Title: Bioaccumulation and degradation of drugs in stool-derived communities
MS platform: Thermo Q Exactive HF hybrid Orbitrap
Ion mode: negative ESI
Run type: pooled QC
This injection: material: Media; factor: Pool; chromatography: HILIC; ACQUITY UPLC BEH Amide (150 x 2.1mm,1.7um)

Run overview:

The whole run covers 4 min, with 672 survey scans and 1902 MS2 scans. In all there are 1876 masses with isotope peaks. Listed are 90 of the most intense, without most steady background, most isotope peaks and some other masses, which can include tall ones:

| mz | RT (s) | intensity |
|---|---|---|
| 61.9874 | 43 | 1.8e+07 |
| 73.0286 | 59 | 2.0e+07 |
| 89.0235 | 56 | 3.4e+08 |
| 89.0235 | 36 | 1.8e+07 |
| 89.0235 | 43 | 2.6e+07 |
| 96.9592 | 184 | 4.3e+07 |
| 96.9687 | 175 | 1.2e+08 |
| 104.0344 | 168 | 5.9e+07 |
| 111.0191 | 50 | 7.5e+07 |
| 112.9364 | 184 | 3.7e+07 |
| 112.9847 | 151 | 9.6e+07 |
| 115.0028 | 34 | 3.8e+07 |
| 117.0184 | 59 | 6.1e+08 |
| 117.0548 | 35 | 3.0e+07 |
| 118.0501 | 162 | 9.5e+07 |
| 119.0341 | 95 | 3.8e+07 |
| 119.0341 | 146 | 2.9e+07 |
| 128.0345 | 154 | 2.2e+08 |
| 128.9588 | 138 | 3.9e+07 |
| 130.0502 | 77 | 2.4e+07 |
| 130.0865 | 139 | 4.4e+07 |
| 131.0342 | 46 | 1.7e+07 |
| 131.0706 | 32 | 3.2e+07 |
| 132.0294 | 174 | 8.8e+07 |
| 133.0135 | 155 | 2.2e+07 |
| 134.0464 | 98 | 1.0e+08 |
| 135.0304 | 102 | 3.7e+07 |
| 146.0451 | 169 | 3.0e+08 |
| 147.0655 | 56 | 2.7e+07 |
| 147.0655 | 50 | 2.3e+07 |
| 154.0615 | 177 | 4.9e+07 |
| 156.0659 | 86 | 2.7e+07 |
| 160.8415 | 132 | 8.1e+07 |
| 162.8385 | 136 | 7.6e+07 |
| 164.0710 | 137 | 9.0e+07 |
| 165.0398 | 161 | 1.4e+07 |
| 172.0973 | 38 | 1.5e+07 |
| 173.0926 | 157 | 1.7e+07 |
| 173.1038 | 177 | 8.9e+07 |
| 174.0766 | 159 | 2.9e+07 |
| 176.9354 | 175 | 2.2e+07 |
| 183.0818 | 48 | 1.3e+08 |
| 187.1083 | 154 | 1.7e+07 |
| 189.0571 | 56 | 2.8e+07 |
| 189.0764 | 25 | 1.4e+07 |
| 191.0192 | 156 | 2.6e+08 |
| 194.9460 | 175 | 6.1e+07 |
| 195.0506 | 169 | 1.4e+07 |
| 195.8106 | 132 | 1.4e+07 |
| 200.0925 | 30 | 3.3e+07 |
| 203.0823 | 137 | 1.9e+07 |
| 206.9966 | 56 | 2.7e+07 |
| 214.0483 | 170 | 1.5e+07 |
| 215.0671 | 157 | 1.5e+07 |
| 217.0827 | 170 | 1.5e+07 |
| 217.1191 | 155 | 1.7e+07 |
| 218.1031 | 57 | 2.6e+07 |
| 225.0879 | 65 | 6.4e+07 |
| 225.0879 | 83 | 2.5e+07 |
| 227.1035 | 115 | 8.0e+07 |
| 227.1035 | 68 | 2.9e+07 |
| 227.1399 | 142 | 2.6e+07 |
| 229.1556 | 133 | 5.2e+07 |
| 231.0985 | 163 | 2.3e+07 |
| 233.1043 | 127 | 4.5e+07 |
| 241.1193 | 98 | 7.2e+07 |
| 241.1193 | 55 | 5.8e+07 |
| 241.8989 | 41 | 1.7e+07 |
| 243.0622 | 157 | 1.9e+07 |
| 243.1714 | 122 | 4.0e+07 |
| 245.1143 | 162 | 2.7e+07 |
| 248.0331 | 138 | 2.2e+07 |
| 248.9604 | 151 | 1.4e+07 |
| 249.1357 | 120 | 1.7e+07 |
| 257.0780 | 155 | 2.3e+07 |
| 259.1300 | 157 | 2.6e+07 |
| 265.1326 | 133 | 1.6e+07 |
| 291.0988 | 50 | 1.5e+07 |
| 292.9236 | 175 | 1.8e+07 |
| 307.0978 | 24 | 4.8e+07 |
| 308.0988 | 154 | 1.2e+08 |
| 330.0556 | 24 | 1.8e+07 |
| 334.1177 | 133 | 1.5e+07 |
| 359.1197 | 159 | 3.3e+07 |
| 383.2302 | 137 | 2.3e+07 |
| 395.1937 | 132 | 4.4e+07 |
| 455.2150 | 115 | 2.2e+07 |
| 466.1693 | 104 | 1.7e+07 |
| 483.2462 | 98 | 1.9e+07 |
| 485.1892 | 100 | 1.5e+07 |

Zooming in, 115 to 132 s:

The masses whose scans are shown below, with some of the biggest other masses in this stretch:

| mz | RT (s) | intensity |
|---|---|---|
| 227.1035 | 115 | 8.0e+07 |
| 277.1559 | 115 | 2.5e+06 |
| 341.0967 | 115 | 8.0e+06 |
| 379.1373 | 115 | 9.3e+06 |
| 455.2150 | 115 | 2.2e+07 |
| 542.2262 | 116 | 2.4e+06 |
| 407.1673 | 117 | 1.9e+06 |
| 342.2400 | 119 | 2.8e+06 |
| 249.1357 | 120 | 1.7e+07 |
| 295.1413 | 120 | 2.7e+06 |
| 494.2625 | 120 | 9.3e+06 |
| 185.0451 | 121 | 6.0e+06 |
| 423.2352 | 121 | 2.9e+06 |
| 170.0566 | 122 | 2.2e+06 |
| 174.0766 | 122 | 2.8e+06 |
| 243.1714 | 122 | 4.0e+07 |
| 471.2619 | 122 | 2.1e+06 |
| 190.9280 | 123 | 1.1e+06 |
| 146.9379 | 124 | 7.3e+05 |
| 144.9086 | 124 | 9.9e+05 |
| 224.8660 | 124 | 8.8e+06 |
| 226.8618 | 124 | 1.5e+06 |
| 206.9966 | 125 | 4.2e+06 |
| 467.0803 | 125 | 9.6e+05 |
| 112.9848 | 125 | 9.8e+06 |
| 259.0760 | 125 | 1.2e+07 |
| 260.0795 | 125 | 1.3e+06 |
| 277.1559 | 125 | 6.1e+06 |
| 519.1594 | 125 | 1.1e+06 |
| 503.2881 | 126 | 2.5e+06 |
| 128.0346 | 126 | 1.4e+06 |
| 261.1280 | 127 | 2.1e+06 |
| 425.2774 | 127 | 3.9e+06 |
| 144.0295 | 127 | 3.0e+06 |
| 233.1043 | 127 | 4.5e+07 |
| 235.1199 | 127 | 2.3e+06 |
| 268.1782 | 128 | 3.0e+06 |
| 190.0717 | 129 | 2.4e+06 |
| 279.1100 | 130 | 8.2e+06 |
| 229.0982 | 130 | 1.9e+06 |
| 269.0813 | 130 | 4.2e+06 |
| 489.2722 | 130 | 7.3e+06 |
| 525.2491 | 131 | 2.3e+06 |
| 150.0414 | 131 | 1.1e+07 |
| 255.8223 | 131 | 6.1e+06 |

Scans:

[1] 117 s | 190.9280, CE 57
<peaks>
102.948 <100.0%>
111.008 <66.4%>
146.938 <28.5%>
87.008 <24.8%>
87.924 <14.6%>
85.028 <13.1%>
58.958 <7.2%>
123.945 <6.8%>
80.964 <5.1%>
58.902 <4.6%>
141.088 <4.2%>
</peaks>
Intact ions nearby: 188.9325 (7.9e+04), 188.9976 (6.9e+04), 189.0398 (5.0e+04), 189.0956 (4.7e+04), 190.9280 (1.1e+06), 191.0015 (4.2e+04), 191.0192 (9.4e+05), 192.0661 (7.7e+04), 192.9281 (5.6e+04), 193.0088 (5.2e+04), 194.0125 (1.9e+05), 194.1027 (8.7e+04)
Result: Likely inorganic or metal-containing ion. (p = 0.80)

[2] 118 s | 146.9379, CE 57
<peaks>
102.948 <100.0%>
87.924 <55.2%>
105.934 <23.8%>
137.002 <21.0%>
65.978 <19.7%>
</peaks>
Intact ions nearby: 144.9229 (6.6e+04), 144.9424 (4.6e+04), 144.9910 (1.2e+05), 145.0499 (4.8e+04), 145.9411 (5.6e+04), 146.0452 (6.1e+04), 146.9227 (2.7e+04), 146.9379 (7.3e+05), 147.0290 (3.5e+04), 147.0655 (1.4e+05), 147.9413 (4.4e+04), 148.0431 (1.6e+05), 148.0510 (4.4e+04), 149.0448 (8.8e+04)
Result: Reads as iron adduct ion (FeC2H3O4-). (p = 0.92)

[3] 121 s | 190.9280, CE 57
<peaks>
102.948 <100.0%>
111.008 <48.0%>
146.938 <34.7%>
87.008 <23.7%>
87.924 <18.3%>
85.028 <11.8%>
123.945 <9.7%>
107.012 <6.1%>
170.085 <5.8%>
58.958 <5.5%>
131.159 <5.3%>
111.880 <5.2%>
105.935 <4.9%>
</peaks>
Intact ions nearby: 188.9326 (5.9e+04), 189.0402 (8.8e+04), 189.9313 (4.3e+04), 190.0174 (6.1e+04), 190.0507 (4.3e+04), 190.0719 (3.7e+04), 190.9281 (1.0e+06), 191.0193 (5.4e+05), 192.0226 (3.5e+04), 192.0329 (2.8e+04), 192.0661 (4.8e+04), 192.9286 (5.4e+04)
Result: Likely inorganic or metal-containing ion. (p = 0.80)

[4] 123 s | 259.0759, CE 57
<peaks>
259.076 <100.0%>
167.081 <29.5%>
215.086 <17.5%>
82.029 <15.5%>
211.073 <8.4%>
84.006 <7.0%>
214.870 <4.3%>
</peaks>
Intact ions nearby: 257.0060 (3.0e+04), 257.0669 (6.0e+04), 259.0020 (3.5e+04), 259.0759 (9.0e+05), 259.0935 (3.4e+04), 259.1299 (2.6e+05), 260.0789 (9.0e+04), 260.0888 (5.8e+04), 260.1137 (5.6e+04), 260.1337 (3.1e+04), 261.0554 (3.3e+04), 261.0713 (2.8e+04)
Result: Precursor loses CO2 to 215.086, CH4S to 211.073. Likely PyroGlu-Met, CSCCC(NC(=O)C1CCC(=O)N1)C(=O)O or a close isomer (C10H16N2O4S, [M-H]-). (p = 0.71) Class: Carboxylic acids and derivatives.

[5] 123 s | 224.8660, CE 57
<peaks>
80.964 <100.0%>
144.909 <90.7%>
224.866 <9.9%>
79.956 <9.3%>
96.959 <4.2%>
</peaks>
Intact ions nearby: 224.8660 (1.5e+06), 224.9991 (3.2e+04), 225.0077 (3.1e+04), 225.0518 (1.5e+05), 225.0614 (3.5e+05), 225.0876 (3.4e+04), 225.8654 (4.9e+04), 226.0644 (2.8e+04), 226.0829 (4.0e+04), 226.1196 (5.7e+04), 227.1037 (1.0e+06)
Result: Likely inorganic or metal-containing ion. (p = 0.80)

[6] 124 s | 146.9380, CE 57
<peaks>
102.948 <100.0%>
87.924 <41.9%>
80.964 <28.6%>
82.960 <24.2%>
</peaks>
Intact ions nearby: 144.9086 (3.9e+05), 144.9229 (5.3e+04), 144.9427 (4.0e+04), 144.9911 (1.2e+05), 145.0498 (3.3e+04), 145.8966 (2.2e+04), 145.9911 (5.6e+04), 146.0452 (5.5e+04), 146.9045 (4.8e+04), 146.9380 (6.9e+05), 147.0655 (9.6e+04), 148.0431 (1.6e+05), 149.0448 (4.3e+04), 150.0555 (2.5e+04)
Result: Likely inorganic or metal-containing ion. (p = 0.65)

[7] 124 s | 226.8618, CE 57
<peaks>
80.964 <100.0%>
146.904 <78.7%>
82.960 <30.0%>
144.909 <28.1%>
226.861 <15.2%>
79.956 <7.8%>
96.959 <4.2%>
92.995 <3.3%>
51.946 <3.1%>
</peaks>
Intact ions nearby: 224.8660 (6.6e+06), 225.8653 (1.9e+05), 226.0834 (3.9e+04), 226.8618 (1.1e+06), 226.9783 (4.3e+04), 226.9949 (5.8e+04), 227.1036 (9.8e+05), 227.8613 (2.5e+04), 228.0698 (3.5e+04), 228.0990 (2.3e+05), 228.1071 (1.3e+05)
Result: Likely inorganic or metal-containing ion. (p = 0.80) The spectrum may be mixed.

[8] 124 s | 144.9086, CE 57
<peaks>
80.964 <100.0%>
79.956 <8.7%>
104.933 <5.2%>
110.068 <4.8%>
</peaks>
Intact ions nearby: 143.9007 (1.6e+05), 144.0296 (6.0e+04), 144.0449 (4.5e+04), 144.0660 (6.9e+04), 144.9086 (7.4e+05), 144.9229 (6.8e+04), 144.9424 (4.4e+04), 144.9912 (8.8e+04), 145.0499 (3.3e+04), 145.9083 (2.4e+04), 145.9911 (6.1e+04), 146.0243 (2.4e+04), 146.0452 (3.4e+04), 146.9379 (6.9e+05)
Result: Likely inorganic or metal-containing ion. (p = 0.65)

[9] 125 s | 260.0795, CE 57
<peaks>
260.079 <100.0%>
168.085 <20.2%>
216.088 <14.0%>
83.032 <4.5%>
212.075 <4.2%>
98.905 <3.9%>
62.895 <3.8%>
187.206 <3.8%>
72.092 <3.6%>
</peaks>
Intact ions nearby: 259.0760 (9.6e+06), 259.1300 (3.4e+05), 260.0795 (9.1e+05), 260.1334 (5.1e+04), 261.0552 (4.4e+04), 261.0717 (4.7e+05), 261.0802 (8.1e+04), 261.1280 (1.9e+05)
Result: Precursor loses CO2 to 216.088, CH4S to 212.075. Ion formula C10H15N2O4S-; adduct and structure open. The selected precursor is its M+1 isotope peak.

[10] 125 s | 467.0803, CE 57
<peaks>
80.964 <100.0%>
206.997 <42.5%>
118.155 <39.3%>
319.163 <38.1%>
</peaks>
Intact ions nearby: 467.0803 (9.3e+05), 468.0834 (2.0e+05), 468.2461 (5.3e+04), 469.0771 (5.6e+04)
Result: Likely inorganic or metal-containing ion. A better scan would help confirm this. (p = 0.78)

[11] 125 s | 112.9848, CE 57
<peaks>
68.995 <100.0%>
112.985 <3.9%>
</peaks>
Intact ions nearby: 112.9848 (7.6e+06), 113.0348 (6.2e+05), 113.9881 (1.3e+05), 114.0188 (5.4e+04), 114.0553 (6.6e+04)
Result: Precursor loses CO2 to 68.995. Likely Trifluoroacetic acid, O=C(O)C(F)(F)F (C2HF3O2, [M-H]-). (p = 0.77). Class: Carboxylic acids and derivatives. A better scan would help confirm this.
Candidates for C2HF3O2 [M-H]-, with the chance of each: Trifluoroacetic acid, O=C(O)C(F)(F)F: 77% | something else: 23%

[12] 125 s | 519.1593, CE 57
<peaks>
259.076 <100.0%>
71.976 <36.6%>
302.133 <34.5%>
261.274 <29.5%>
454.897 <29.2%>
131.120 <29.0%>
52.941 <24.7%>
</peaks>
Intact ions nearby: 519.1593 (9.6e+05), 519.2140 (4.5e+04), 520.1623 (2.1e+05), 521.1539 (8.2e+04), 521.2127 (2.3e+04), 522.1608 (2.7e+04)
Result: Elutes with scan 4, and together they fit one molecule, C10H16N2O4S, as [M-H]- there and [2M-H]- here. That would make the ion C20H31N4O8S2-.

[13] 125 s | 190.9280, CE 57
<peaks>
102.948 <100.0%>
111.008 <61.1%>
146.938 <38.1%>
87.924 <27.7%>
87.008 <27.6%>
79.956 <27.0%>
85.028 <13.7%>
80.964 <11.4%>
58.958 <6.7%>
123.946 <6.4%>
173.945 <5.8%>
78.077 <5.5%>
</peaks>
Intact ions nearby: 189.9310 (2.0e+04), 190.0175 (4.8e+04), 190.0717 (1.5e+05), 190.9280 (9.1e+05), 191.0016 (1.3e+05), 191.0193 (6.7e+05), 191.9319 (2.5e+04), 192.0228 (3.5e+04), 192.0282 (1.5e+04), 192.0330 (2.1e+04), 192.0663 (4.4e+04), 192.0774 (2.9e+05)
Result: Likely inorganic or metal-containing ion. (p = 0.80)

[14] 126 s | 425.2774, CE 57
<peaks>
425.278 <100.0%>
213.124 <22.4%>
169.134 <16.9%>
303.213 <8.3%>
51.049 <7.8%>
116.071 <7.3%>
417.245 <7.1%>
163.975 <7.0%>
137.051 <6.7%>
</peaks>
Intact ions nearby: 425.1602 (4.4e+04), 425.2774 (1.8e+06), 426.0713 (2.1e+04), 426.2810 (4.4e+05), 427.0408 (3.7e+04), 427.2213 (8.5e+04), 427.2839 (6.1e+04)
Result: Tentative composition C21H37N4O5-. (p = 0.57).
Candidates for C21H38N4O5 [M-H]-, with the chance of each: CC(C)CC(NC(=O)C(N)C(C)C)C(=O)N1CCCC1C(=O)NC(C(=O)O)C(C)C: 30% | something else: 70%

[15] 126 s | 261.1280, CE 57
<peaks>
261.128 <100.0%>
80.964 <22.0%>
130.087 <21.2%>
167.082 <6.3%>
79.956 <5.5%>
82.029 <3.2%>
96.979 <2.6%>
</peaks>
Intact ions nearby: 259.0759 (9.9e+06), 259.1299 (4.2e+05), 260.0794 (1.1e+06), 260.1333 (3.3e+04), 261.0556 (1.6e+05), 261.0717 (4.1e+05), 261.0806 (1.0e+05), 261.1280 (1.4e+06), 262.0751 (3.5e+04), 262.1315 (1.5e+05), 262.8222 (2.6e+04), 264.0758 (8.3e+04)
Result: Tentative composition C11H21N2O3S-. (p = 0.64).
Candidates for C11H22N2O3S [M-H]-, with the chance of each: methionylisoleucine, CCC(C)C(NC(=O)C(N)CCSC)C(=O)O: 15% | Met-Leu, CSCCC(N)C(=O)NC(CC(C)C)C(=O)O: 7% | something else: 78%

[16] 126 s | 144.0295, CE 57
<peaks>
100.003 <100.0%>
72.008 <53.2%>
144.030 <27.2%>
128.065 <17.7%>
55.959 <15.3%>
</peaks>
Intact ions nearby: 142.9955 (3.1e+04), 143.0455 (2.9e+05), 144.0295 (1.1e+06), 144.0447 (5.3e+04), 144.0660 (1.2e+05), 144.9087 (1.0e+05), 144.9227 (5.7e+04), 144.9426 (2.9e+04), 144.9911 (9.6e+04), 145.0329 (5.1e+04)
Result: Ion C5H6NO4-, likely [M-H]- of C5H7NO4; structure open. (p = 0.76)

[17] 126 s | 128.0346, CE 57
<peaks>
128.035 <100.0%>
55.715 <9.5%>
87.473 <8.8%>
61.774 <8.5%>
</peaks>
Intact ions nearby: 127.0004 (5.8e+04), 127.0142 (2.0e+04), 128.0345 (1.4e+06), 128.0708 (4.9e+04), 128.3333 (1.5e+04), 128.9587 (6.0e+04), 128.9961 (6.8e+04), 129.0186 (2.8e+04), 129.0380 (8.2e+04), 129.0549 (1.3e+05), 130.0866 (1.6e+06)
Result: Ion formula C5H6NO3-; adduct and structure open. A better scan would help confirm this.

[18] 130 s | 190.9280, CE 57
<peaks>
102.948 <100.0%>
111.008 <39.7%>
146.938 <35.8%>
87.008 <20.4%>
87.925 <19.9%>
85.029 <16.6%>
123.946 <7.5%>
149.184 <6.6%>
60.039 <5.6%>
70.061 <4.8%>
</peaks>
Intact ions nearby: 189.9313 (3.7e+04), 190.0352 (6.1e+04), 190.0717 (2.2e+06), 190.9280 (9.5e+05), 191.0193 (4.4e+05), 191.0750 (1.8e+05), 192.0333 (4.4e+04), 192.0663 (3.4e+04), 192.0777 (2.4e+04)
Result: Likely inorganic or metal-containing ion. (p = 0.80)

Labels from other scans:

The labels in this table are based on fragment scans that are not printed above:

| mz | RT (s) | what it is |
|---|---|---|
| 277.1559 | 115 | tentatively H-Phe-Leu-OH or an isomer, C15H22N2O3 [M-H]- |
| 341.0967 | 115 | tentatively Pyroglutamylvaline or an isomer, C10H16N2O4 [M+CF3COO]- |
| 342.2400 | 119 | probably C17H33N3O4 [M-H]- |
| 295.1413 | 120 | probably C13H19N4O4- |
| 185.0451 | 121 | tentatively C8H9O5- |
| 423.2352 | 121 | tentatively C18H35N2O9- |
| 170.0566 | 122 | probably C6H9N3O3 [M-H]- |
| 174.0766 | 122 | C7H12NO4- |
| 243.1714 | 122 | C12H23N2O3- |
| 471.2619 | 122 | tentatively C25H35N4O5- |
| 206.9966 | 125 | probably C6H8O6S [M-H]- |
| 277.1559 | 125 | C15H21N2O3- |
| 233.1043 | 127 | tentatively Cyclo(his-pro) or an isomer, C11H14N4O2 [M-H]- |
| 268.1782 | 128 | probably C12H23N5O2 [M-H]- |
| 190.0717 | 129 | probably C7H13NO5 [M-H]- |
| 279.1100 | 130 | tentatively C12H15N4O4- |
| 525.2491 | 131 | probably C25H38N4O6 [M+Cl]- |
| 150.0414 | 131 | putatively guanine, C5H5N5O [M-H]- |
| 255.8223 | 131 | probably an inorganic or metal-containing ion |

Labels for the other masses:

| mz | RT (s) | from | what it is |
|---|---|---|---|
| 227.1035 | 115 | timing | probably [M-H]- of the molecule that gives 341.0967 (tentatively Pyroglutamylvaline or an isomer) |
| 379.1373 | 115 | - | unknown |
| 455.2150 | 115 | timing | probably [2M-H]- of the molecule that gives 341.0967 (tentatively Pyroglutamylvaline or an isomer) |
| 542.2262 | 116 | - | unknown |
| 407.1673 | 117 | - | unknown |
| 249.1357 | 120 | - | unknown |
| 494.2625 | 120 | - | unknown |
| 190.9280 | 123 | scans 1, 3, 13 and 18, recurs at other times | probably an inorganic or metal-containing ion (perhaps background, or a peak's tail) |
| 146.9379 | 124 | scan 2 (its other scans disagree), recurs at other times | probably an iron adduct ion (perhaps background, or a peak's tail) |
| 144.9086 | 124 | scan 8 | probably an inorganic or metal-containing ion |
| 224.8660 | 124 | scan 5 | probably an inorganic or metal-containing ion |
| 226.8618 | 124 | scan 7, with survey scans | probably an isotope peak of 224.8660 |
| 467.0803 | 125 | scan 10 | probably an inorganic or metal-containing ion |
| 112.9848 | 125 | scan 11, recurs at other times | likely Trifluoroacetic acid, C2HF3O2 [M-H]-, usually a lab contaminant (perhaps background, or a peak's tail) |
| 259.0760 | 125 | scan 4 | likely PyroGlu-Met or an isomer, C10H16N2O4S [M-H]- |
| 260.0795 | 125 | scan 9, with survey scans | probably an isotope peak of 259.0760 |
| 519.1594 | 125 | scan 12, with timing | probably [2M-H]- of the molecule that gives 259.0760 (likely PyroGlu-Met or an isomer) |
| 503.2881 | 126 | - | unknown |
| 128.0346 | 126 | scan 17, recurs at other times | probably C5H6NO3- (perhaps background, or a peak's tail) |
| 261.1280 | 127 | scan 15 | tentatively C11H21N2O3S- |
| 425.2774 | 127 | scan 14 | tentatively C21H37N4O5- |
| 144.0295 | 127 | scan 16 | probably C5H7NO4 [M-H]- |
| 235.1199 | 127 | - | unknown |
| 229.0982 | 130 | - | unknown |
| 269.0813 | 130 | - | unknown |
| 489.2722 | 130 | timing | probably [M-H]- of the molecule that gives 525.2491 (C25H38N4O6) |

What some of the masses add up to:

- At 115 s, 3 masses probably come from one molecule, tentatively Pyroglutamylvaline or an isomer (C10H16N2O4): 341.0967 [M+CF3COO]-, 227.1035 [M-H]- and 455.2150 [2M-H]-.
- At 125 s, 2 masses probably come from one molecule, likely PyroGlu-Met or an isomer (C10H16N2O4S): 259.0760 [M-H]- and 519.1594 [2M-H]-.
- At 131 s, 2 masses probably come from one molecule, C25H38N4O6: 525.2491 [M+Cl]- and 489.2722 [M-H]-.